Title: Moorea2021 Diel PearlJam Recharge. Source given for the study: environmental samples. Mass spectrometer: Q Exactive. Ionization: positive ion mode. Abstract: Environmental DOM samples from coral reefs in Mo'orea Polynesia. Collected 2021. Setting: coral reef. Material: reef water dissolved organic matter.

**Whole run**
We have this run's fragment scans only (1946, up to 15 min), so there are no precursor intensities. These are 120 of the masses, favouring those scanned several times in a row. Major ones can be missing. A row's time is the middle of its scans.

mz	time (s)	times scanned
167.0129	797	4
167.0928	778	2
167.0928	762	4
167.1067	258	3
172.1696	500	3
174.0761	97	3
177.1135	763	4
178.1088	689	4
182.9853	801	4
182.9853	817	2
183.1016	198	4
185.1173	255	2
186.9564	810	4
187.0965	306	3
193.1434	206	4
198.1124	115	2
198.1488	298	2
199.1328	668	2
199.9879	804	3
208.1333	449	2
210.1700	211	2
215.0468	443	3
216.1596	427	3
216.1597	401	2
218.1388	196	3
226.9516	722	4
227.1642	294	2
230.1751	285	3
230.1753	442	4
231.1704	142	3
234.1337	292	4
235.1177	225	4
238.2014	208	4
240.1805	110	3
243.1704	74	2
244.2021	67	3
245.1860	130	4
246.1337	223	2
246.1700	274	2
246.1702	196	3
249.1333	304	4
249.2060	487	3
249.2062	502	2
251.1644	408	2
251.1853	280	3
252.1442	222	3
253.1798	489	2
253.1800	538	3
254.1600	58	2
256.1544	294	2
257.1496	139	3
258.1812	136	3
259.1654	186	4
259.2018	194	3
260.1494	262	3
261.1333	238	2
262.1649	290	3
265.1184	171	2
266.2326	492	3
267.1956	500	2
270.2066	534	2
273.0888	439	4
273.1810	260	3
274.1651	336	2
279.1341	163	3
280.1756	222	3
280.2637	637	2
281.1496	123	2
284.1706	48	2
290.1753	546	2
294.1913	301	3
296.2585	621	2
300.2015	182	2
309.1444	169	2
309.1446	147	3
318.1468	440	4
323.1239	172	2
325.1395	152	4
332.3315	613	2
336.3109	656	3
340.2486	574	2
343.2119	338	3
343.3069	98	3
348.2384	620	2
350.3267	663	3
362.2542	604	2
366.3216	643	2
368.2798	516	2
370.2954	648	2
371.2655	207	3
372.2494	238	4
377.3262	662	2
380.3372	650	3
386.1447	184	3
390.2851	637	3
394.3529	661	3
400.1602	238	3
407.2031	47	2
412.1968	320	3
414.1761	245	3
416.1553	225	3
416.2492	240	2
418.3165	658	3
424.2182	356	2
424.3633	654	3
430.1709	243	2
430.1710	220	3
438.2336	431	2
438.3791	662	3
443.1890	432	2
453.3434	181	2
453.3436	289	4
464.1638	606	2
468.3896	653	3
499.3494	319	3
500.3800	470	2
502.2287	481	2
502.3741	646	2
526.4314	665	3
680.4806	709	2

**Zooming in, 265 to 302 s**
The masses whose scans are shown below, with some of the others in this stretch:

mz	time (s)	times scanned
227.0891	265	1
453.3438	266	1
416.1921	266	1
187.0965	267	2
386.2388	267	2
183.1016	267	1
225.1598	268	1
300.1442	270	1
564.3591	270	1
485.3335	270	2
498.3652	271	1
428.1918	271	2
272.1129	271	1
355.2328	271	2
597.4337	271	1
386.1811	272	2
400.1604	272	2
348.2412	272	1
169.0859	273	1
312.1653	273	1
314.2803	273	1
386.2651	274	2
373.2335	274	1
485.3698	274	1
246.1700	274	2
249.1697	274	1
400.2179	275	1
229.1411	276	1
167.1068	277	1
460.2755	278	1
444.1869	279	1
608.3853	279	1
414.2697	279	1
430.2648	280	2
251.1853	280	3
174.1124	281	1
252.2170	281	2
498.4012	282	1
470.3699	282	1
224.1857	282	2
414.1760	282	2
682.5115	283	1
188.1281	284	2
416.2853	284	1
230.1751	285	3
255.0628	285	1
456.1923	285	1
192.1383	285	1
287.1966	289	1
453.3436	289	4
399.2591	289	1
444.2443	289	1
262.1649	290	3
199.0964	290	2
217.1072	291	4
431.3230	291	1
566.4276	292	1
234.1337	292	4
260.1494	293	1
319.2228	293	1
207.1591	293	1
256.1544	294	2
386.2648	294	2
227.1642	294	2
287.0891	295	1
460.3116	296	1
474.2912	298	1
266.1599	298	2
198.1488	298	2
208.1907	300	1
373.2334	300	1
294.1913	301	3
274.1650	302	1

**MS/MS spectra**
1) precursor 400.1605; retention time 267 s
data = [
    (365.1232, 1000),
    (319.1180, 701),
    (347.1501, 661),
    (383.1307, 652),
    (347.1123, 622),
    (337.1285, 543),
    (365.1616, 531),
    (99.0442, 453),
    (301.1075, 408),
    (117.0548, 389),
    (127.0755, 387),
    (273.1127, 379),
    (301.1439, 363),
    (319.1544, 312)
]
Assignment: Likely formula C18H22O9 ([M+NH4]+, ion C18H26NO9+). Confidence 0.96.
Peaks:
- 99.0442: C5H7O2+
- 117.0548: C5H9O3+
- 127.0755: C7H11O2+
- 273.1127: C16H17O4+
- 301.1075: C17H17O5+
- 319.1180: C17H19O6+
- 337.1285: C17H21O7+
- 347.1123: C18H19O7+
- 365.1232: C18H21O8+

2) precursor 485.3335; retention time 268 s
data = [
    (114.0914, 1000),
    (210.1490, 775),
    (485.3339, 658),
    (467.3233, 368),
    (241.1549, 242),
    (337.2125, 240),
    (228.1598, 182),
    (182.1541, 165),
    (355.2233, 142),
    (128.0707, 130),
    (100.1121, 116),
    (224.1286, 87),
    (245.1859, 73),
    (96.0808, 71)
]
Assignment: Likely formula C24H44N4O6 ([M+H]+, ion C24H45N4O6+). Confidence 0.99.
Peaks:
- 96.0808: C6H10N+
- 100.1121: C6H14N+
- 114.0914: C6H12NO+
- 128.0707: C6H10NO2+
- 182.1541: C11H20NO+
- 210.1490: C12H20NO2+
- 224.1286: C12H18NO3+
- 228.1598: C12H22NO3+
- 241.1549: C12H21N2O3+
- 245.1859: C12H25N2O3+
- 337.2125: C18H29N2O4+
- 355.2233: C18H31N2O5+
- 467.3233: C24H43N4O5+
- 485.3339: precursor

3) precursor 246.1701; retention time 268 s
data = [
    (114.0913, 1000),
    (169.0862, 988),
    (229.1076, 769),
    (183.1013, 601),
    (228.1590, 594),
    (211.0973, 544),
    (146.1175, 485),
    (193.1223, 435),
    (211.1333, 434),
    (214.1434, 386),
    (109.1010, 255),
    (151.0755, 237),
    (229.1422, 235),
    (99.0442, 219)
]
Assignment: Composition C12H24NO4+; not identified further. Confidence 1.00.
Peaks:
- 99.0442: C5H7O2+
- 109.1010: C8H13+
- 151.0755: C9H11O2+
- 169.0862: C9H13O3+
- 183.1013: C10H15O3+
- 193.1223: C12H17O2+
- 211.1333: C12H19O3+
- 214.1434: C11H20NO3+
- 228.1590: C12H22NO3+

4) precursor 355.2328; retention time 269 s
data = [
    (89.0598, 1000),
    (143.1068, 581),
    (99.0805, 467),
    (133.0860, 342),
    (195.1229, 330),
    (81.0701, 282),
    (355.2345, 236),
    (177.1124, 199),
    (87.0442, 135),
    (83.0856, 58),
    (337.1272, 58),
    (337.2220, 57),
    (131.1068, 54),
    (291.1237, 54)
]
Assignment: Likely formula C16H34O8 ([M+H]+, ion C16H35O8+). Confidence 0.97.
Peaks:
- 81.0701: C6H9+
- 83.0856: C6H11+
- 87.0442: C4H7O2+
- 89.0598: C4H9O2+
- 99.0805: C6H11O+
- 131.1068: C7H15O2+
- 133.0860: C6H13O3+
- 143.1068: C8H15O2+
- 177.1124: C8H17O4+
- 195.1229: C8H19O5+
- 337.2220: C16H33O7+
- 355.2345: precursor

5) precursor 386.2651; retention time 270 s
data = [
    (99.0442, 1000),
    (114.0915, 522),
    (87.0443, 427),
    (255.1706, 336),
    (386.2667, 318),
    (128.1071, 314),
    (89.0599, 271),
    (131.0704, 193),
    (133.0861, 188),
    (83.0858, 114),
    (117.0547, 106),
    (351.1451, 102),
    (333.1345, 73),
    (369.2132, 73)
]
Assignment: Best ion formula, uncertain: C19H36N3O5+. Confidence 0.56.
Peaks:
- 83.0858: C6H11+
- 87.0443: C4H7O2+
- 99.0442: C5H7O2+
- 114.0915: C6H12NO+
- 117.0547: C5H9O3+
- 128.1071: C7H14NO+
- 131.0704: C6H11O3+
- 255.1706: C13H23N2O3+
- 386.2667: precursor

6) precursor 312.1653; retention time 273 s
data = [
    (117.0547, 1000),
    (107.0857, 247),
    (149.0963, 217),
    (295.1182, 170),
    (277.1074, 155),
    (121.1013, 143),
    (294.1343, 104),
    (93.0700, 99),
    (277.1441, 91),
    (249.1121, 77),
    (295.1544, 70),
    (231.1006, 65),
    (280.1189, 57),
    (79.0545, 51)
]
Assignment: Likely formula C12H22O8 ([M+NH4]+, ion C12H26NO8+). Confidence 0.85.
Chance of each structure for C12H22O8 [M+NH4]+:
- COC(=O)COCCOCCOCCOCC(=O)OC: 16%
- O=C(O)CCOCCOCCOCCOCCC(=O)O: 6%
- other: 78%
Peaks:
- 79.0545: C6H7+
- 93.0700: C7H9+
- 107.0857: C8H11+
- 117.0547: C5H9O3+
- 121.1013: C9H13+
- 149.0963: C10H13O+

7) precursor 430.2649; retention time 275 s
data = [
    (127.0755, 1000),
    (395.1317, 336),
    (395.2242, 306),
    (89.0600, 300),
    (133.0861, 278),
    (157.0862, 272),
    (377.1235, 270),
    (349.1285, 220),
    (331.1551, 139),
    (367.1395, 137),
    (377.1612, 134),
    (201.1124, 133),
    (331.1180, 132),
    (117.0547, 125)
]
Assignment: Likely formula C18H36O10 ([M+NH4]+, ion C18H40NO10+). Confidence 0.93.
Peaks:
- 89.0600: C4H9O2+
- 117.0547: C5H9O3+
- 127.0755: C7H11O2+
- 133.0861: C6H13O3+
- 157.0862: C8H13O3+
- 201.1124: C10H17O4+

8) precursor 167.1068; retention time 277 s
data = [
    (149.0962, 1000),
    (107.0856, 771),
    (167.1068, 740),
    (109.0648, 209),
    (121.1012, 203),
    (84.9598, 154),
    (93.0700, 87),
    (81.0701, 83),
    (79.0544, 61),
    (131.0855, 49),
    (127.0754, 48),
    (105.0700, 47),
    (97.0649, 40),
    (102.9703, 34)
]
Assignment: Composition C10H15O2+; not identified further. Confidence 1.00.
Peaks:
- 79.0544: C6H7+
- 81.0701: C6H9+
- 93.0700: C7H9+
- 105.0700: C8H9+
- 107.0856: C8H11+
- 109.0648: C7H9O+
- 121.1012: C9H13+
- 127.0754: C7H11O2+
- 131.0855: C10H11+
- 149.0962: C10H13O+
- 167.1068: precursor

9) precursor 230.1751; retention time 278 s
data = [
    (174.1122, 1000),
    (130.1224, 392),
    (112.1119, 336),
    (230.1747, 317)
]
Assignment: Composition C12H24NO3+; not identified further. Confidence 1.00.
Peaks:
- 112.1119: C7H14N+
- 130.1224: C7H16NO+
- 174.1122: C8H16NO3+
- 230.1747: precursor

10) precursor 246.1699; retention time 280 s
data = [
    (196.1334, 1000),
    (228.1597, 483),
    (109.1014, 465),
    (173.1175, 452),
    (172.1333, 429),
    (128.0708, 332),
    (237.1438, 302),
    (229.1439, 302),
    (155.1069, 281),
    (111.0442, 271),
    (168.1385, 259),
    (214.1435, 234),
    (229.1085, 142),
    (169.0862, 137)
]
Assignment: Composition C12H24NO4+; not identified further. Confidence 1.00.
Peaks:
- 109.1014: C8H13+
- 111.0442: C6H7O2+
- 128.0708: C6H10NO2+
- 155.1069: C9H15O2+
- 168.1385: C10H18NO+
- 169.0862: C9H13O3+
- 172.1333: C9H18NO2+
- 173.1175: C9H17O3+
- 196.1334: C11H18NO2+
- 214.1435: C11H20NO3+
- 228.1597: C12H22NO3+
- 229.1439: C12H21O4+

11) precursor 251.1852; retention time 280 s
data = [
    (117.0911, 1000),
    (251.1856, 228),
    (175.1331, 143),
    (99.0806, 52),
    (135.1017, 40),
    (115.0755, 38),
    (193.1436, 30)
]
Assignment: Composition C12H27O5+; not identified further. Confidence 1.00. Likely class: Organooxygen compounds.
Peaks:
- 99.0806: C6H11O+
- 117.0911: C6H13O2+
- 135.1017: C6H15O3+
- 175.1331: C9H19O3+
- 251.1856: precursor

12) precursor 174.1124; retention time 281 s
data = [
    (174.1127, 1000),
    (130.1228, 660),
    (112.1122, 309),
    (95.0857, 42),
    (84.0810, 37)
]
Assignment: Composition C8H16NO3+; not identified further. Possibly formed in the source. Confidence 1.00.
Peaks:
- 84.0810: C5H10N+
- 95.0857: C7H11+
- 112.1122: C7H14N+
- 130.1228: C7H16NO+
- 174.1127: precursor

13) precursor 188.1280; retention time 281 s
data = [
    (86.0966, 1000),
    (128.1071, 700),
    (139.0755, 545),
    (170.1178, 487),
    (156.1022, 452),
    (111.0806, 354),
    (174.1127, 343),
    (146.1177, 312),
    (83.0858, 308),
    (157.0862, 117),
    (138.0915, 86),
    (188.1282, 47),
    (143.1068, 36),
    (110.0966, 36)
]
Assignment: Likely formula C9H17NO3 ([M+H]+, ion C9H18NO3+). Confidence 0.77.
Peaks:
- 83.0858: C6H11+
- 86.0966: C5H12N+
- 111.0806: C7H11O+
- 128.1071: C7H14NO+
- 138.0915: C8H12NO+
- 139.0755: C8H11O2+
- 146.1177: C7H16NO2+
- 156.1022: C8H14NO2+
- 157.0862: C8H13O3+
- 170.1178: C9H16NO2+
- 174.1127: C8H16NO3+
- 188.1282: precursor

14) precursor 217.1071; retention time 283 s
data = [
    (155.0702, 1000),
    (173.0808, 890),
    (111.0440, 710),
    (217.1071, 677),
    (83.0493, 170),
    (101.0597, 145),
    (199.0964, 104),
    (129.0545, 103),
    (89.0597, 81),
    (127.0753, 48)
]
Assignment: Composition C10H17O5+; not identified further. Confidence 0.99.
Peaks:
- 83.0493: C5H7O+
- 89.0597: C4H9O2+
- 101.0597: C5H9O2+
- 111.0440: C6H7O2+
- 127.0753: C7H11O2+
- 129.0545: C6H9O3+
- 155.0702: C8H11O3+
- 173.0808: C8H13O4+
- 199.0964: C10H15O4+
- 217.1071: precursor

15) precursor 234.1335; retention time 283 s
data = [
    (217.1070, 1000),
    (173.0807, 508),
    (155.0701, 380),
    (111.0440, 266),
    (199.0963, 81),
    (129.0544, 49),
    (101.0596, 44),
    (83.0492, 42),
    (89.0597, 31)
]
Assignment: Composition C10H20NO5+; not identified further. Confidence 1.00.
Peaks:
- 83.0492: C5H7O+
- 101.0596: C5H9O2+
- 111.0440: C6H7O2+
- 129.0544: C6H9O3+
- 155.0701: C8H11O3+
- 173.0807: C8H13O4+
- 199.0963: C10H15O4+
- 217.1070: C10H17O5+

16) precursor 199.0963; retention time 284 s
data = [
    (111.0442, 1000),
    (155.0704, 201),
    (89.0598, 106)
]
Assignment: Composition C10H15O4+; not identified further. Confidence 0.99.
Peaks:
- 89.0598: C4H9O2+
- 111.0442: C6H7O2+
- 155.0704: C8H11O3+

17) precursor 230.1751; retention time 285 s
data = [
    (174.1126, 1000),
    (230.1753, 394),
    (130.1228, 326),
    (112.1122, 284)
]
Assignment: Composition C12H24NO3+; not identified further. Confidence 1.00.
Peaks:
- 112.1122: C7H14N+
- 130.1228: C7H16NO+
- 174.1126: C8H16NO3+
- 230.1753: precursor

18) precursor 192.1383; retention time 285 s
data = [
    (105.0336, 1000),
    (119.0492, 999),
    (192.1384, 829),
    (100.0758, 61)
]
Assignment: Composition C12H18NO+; not identified further. Confidence 1.00.
Peaks:
- 100.0758: C5H10NO+
- 105.0336: C7H5O+
- 119.0492: C8H7O+
- 192.1384: precursor

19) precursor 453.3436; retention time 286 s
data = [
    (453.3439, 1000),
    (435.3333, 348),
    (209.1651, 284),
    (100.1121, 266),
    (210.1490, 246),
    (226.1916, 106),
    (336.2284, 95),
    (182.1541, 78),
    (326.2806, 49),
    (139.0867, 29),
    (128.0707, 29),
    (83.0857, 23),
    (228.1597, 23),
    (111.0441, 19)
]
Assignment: Composition C24H45N4O4+; not identified further. Confidence 1.00.
Peaks:
- 83.0857: C6H11+
- 100.1121: C6H14N+
- 111.0441: C6H7O2+
- 128.0707: C6H10NO2+
- 139.0867: C7H11N2O+
- 182.1541: C11H20NO+
- 209.1651: C12H21N2O+
- 210.1490: C12H20NO2+
- 226.1916: C12H24N3O+
- 228.1597: C12H22NO3+
- 326.2806: C18H36N3O2+
- 336.2284: C18H30N3O3+
- 435.3333: C24H43N4O3+
- 453.3439: precursor

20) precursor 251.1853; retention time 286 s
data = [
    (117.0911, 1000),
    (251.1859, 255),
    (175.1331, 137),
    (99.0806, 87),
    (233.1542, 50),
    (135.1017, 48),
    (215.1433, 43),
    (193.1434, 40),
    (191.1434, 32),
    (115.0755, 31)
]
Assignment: Likely formula C12H26O5 ([M+H]+, ion C12H27O5+). Confidence 0.98. Likely class: Organooxygen compounds.
Chance of each structure for C12H26O5 [M+H]+:
- CC(O)COCC(C)OC(C)COCC(C)O: 29%
- Tetrapropylene glycol, CC(O)COC(C)COC(C)COC(C)CO: 18%
- CC(O)COC(C)COCC(C)OCC(C)O: 17%
- 1-[2-[2-(2-hydroxypropoxy)propoxy]propoxy]propan-2-ol, CC(O)COCC(C)OCC(C)OCC(C)O: 9%
- 3-[3-[3-(3-hydroxypropoxy)propoxy]propoxy]propan-1-ol, OCCCOCCCOCCCOCCCO: 9%
- other: 18%
Peaks:
- 99.0806: C6H11O+
- 117.0911: C6H13O2+
- 135.1017: C6H15O3+
- 175.1331: C9H19O3+
- 251.1859: precursor

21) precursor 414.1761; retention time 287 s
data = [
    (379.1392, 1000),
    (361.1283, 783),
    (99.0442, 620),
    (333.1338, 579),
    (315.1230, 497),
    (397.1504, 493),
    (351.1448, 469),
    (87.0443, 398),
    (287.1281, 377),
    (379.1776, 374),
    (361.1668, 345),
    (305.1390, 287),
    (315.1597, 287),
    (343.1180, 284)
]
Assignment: Likely formula C19H24O9 ([M+NH4]+, ion C19H28NO9+). Confidence 0.97.
Peaks:
- 87.0443: C4H7O2+
- 99.0442: C5H7O2+
- 287.1281: C17H19O4+
- 305.1390: C17H21O5+
- 315.1230: C18H19O5+
- 333.1338: C18H21O6+
- 343.1180: C19H19O6+
- 351.1448: C18H23O7+
- 361.1283: C19H21O7+
- 379.1392: C19H23O8+
- 397.1504: C19H25O9+

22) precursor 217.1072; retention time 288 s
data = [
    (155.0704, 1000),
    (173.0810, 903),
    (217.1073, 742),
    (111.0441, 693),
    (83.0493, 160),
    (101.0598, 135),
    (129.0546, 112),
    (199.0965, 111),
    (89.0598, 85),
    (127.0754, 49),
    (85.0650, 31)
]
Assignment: Composition C10H17O5+; not identified further. Confidence 0.99.
Peaks:
- 83.0493: C5H7O+
- 89.0598: C4H9O2+
- 101.0598: C5H9O2+
- 111.0441: C6H7O2+
- 127.0754: C7H11O2+
- 129.0546: C6H9O3+
- 155.0704: C8H11O3+
- 173.0810: C8H13O4+
- 199.0965: C10H15O4+
- 217.1073: precursor

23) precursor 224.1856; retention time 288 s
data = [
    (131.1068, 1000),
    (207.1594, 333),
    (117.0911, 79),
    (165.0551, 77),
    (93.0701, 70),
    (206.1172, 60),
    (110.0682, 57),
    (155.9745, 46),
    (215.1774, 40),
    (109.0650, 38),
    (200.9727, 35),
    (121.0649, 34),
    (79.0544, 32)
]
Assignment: Likely formula C10H22O4 ([M+NH4]+, ion C10H26NO4+). Confidence 0.95.
Chance of each structure for C10H22O4 [M+NH4]+:
- COCC(C)OCC(C)OCC(C)O: 19%
- 1-[1-(2-methoxypropoxy)propan-2-yloxy]propan-2-ol, COC(C)COCC(C)OCC(C)O: 5%
- 3-[3-(3-methoxypropoxy)propoxy]propan-1-ol, COCCCOCCCOCCCO: 4%
- 1-[2-(2-methoxypropoxy)propoxy]propan-2-ol, COC(C)COC(C)COCC(C)O: 4%
- other: 68%
Peaks:
- 93.0701: C7H9+
- 117.0911: C6H13O2+
- 131.1068: C7H15O2+
- 207.1594: C10H23O4+

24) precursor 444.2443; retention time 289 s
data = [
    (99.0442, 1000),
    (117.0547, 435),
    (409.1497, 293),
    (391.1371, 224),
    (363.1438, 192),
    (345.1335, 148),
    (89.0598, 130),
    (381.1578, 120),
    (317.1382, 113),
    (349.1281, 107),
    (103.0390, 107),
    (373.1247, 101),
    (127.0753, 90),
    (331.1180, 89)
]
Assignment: [M+NH4]+ of C18H34O11; a weak lead is O=C(O)CCOCCOCCOCCOCCOCCOCCOCCC(=O)O or something close to it. Confidence 0.51. Likely class: Carboxylic acids and derivatives.
Chance of each structure for C18H34O11 [M+NH4]+:
- O=C(O)CCOCCOCCOCCOCCOCCOCCOCCC(=O)O: 27%
- other: 73%
Peaks:
- 89.0598: C4H9O2+
- 99.0442: C5H7O2+
- 103.0390: C4H7O3+
- 117.0547: C5H9O3+
- 127.0753: C7H11O2+

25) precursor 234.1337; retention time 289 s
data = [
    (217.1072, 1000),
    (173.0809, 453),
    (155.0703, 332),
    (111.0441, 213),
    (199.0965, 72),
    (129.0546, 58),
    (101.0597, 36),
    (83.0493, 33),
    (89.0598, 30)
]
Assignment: Composition C10H20NO5+; not identified further. Confidence 1.00.
Peaks:
- 111.0441: C6H7O2+
- 129.0546: C6H9O3+
- 155.0703: C8H11O3+
- 173.0809: C8H13O4+
- 199.0965: C10H15O4+
- 217.1072: C10H17O5+

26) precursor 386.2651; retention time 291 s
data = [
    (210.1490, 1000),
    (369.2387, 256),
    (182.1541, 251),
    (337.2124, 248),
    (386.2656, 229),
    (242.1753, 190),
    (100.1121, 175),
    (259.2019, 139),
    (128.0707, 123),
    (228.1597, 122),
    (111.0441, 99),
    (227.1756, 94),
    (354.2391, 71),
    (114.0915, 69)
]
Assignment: Composition C19H36N3O5+; not identified further. Confidence 1.00.
Peaks:
- 100.1121: C6H14N+
- 111.0441: C6H7O2+
- 114.0915: C6H12NO+
- 128.0707: C6H10NO2+
- 182.1541: C11H20NO+
- 210.1490: C12H20NO2+
- 227.1756: C12H23N2O2+
- 228.1597: C12H22NO3+
- 242.1753: C13H24NO3+
- 259.2019: C13H27N2O3+
- 337.2124: C18H29N2O4+
- 354.2391: C18H32N3O4+
- 369.2387: C19H33N2O5+
- 386.2656: precursor

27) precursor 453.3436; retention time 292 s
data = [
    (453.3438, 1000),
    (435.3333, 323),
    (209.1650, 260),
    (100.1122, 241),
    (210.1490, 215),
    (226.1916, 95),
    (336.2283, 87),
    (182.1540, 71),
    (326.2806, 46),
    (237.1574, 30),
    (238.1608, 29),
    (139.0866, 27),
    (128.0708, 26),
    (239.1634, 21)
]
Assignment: Composition C24H45N4O4+; not identified further. Confidence 1.00.
Peaks:
- 100.1122: C6H14N+
- 128.0708: C6H10NO2+
- 139.0866: C7H11N2O+
- 182.1540: C11H20NO+
- 209.1650: C12H21N2O+
- 210.1490: C12H20NO2+
- 226.1916: C12H24N3O+
- 326.2806: C18H36N3O2+
- 336.2283: C18H30N3O3+
- 435.3333: C24H43N4O3+
- 453.3438: precursor

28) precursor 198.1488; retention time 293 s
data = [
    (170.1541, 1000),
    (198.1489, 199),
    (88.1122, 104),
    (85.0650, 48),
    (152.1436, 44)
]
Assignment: Composition C11H20NO2+; not identified further. Confidence 1.00.
Peaks:
- 85.0650: C5H9O+
- 88.1122: C5H14N+
- 152.1436: C10H18N+
- 170.1541: C10H20NO+
- 198.1489: precursor

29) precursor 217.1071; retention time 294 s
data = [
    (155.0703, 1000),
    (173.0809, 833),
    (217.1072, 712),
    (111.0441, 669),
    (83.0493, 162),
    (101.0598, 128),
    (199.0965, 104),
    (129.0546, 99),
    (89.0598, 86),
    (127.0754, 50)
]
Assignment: Composition C10H17O5+; not identified further. Possibly formed in the source. Confidence 0.99.
Peaks:
- 83.0493: C5H7O+
- 89.0598: C4H9O2+
- 101.0598: C5H9O2+
- 111.0441: C6H7O2+
- 127.0754: C7H11O2+
- 129.0546: C6H9O3+
- 155.0703: C8H11O3+
- 173.0809: C8H13O4+
- 199.0965: C10H15O4+
- 217.1072: precursor

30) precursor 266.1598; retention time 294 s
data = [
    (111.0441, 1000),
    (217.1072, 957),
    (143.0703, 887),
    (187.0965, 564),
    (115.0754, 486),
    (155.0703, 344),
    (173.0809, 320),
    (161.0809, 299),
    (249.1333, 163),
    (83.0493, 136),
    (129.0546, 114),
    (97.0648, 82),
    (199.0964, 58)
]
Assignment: Likely formula C11H20O6 ([M+NH4]+, ion C11H24NO6+). Confidence 1.00.
Chance of each structure for C11H20O6 [M+NH4]+:
- 6-O-[2-(2-hydroxyethoxy)ethyl] 1-O-methyl hexanedioate, COC(=O)CCCCC(=O)OCCOCCO (in silico): 15%
- O=C(O)CCCCCC(=O)OCCOCCO (in silico): 3%
- other: 82%
Peaks:
- 83.0493: C5H7O+
- 97.0648: C6H9O+
- 111.0441: C6H7O2+
- 115.0754: C6H11O2+
- 129.0546: C6H9O3+
- 143.0703: C7H11O3+
- 155.0703: C8H11O3+
- 161.0809: C7H13O4+
- 173.0809: C8H13O4+
- 187.0965: C9H15O4+
- 199.0964: C10H15O4+
- 217.1072: C10H17O5+
- 249.1333: C11H21O6+

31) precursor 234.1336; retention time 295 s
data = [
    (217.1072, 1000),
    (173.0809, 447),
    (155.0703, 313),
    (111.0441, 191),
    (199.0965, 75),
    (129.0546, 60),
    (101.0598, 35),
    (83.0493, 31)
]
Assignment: Composition C10H20NO5+; not identified further. Confidence 1.00.
Peaks:
- 111.0441: C6H7O2+
- 129.0546: C6H9O3+
- 155.0703: C8H11O3+
- 173.0809: C8H13O4+
- 199.0965: C10H15O4+
- 217.1072: C10H17O5+

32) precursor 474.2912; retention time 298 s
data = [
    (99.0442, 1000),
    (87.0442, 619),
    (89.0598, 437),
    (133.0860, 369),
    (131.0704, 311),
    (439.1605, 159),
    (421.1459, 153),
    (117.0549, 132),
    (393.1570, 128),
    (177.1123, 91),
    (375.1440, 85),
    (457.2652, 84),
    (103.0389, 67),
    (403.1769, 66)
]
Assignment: [M+NH4]+ of C20H40O11; a weak lead is COC(=O)CCOCCOCCOCCOCCOCCOCCOCCOCCO or something close to it. Confidence 0.50.
Chance of each structure for C20H40O11 [M+NH4]+:
- COC(=O)CCOCCOCCOCCOCCOCCOCCOCCOCCO: 16%
- other: 84%
Peaks:
- 87.0442: C4H7O2+
- 89.0598: C4H9O2+
- 99.0442: C5H7O2+
- 103.0389: C4H7O3+
- 117.0549: C5H9O3+
- 131.0704: C6H11O3+
- 133.0860: C6H13O3+
- 177.1123: C8H17O4+
- 457.2652: C20H41O11+

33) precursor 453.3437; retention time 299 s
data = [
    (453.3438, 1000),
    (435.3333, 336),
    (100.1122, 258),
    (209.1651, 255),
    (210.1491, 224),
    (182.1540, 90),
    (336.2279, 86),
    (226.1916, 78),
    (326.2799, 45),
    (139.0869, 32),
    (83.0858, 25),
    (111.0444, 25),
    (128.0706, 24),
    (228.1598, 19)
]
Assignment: Composition C24H45N4O4+; not identified further. Confidence 1.00.
Peaks:
- 83.0858: C6H11+
- 100.1122: C6H14N+
- 111.0444: C6H7O2+
- 128.0706: C6H10NO2+
- 139.0869: C7H11N2O+
- 182.1540: C11H20NO+
- 209.1651: C12H21N2O+
- 210.1491: C12H20NO2+
- 226.1916: C12H24N3O+
- 228.1598: C12H22NO3+
- 326.2799: C18H36N3O2+
- 336.2279: C18H30N3O3+
- 435.3333: C24H43N4O3+
- 453.3438: precursor

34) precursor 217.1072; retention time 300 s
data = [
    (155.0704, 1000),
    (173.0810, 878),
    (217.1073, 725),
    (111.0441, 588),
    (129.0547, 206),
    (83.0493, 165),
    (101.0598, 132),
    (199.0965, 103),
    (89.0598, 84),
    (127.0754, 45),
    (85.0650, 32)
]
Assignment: Composition C10H17O5+; not identified further. Possibly formed in the source. Confidence 0.99.
Peaks:
- 83.0493: C5H7O+
- 89.0598: C4H9O2+
- 101.0598: C5H9O2+
- 111.0441: C6H7O2+
- 127.0754: C7H11O2+
- 129.0547: C6H9O3+
- 155.0704: C8H11O3+
- 173.0810: C8H13O4+
- 199.0965: C10H15O4+
- 217.1073: precursor

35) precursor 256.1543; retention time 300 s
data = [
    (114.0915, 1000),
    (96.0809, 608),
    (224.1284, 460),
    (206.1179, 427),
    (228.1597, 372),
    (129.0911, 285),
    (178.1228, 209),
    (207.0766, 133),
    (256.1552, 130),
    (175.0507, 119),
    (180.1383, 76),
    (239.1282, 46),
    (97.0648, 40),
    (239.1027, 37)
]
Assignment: Composition C13H22NO4+; not identified further. Possibly formed in the source. Confidence 0.92.
Peaks:
- 96.0809: C6H10N+
- 97.0648: C6H9O+
- 114.0915: C6H12NO+
- 129.0911: C7H13O2+
- 178.1228: C11H16NO+
- 180.1383: C11H18NO+
- 206.1179: C12H16NO2+
- 224.1284: C12H18NO3+
- 228.1597: C12H22NO3+
- 239.1282: C13H19O4+
- 256.1552: precursor

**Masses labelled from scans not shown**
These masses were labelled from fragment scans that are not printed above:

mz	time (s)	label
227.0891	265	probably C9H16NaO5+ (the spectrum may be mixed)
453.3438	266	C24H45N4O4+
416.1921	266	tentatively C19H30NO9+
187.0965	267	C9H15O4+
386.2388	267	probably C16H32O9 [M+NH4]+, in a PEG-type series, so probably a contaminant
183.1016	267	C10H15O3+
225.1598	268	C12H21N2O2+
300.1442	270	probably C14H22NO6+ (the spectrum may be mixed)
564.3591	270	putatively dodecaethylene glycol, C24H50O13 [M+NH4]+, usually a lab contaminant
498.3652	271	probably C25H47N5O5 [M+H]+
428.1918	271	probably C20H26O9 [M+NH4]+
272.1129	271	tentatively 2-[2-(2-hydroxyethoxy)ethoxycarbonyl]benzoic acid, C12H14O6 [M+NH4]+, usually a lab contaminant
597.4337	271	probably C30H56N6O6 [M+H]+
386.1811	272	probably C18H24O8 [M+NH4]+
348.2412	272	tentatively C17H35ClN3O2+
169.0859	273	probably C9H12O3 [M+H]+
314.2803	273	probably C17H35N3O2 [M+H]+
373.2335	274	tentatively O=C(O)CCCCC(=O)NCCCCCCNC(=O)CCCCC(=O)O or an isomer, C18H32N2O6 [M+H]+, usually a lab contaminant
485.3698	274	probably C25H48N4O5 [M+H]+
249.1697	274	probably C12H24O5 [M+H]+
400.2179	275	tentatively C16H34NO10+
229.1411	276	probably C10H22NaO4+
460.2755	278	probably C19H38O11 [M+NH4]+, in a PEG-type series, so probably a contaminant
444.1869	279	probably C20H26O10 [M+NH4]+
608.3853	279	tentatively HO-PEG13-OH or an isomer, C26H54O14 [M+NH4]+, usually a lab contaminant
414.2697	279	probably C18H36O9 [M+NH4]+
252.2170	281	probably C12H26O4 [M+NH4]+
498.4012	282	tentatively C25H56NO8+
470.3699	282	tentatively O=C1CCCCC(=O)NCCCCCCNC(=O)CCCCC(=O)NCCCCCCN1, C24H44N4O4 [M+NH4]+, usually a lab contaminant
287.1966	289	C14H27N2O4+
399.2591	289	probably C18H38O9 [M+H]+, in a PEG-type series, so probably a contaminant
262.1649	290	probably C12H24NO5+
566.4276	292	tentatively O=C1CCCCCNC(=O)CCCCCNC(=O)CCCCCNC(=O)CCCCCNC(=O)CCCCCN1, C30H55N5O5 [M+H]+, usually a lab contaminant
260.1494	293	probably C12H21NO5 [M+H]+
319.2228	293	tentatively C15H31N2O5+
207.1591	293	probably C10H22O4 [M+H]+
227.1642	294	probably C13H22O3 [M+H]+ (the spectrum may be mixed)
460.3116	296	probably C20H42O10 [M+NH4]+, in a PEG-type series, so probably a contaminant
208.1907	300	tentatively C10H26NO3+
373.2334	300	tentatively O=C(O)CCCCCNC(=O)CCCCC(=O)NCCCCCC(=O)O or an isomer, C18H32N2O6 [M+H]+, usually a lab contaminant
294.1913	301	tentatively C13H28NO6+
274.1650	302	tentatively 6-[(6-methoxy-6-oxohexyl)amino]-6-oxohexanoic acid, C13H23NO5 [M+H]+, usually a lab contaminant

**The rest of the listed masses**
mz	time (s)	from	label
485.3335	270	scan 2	probably C24H44N4O6 [M+H]+
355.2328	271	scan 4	probably C16H34O8 [M+H]+, in a PEG-type series, so probably a contaminant
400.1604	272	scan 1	probably C18H22O9 [M+NH4]+
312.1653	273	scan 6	probably C12H22O8 [M+NH4]+
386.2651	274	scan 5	tentatively C19H36N3O5+
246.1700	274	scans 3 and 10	C12H24NO4+
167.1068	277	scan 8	C10H15O2+
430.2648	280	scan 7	probably C18H36O10 [M+NH4]+, in a PEG-type series, so probably a contaminant
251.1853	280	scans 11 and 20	probably C12H26O5 [M+H]+
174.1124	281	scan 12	C8H16NO3+
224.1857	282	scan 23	probably C10H22O4 [M+NH4]+
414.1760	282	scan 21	probably C19H24O9 [M+NH4]+
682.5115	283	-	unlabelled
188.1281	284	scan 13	probably C9H17NO3 [M+H]+
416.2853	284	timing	probably [M+NH4]+ of the molecule that gives 399.2591 (C18H38O9), in a PEG-type series, so probably a contaminant
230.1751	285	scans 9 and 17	C12H24NO3+
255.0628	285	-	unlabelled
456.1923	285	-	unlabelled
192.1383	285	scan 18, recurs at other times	C12H18NO+ (perhaps background, or a peak's tail)
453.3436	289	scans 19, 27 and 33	C24H45N4O4+
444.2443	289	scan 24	tentatively O=C(O)CCOCCOCCOCCOCCOCCOCCOCCC(=O)O or an isomer, C18H34O11 [M+NH4]+, usually a lab contaminant
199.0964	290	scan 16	C10H15O4+
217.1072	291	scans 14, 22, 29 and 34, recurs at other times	C10H17O5+ (perhaps background, or a peak's tail)
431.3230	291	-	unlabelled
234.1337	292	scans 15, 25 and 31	C10H20NO5+
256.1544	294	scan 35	probably C13H22NO4+
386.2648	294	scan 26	C19H36N3O5+
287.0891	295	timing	probably [M+K]+ of the molecule that gives 266.1599 (C11H20O6)
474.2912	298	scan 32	tentatively COC(=O)CCOCCOCCOCCOCCOCCOCCOCCOCCO or an isomer, C20H40O11 [M+NH4]+, usually a lab contaminant
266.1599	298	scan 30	probably C11H20O6 [M+NH4]+
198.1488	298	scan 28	C11H20NO2+

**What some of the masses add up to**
- At 289 s, 2 masses probably come from one molecule, C18H38O9, in a PEG-type series, so probably a contaminant: 399.2591 [M+H]+ and 416.2853 [M+NH4]+.
- At 298 s, 2 masses probably come from one molecule, C11H20O6: 266.1599 [M+NH4]+ and 287.0891 [M+K]+.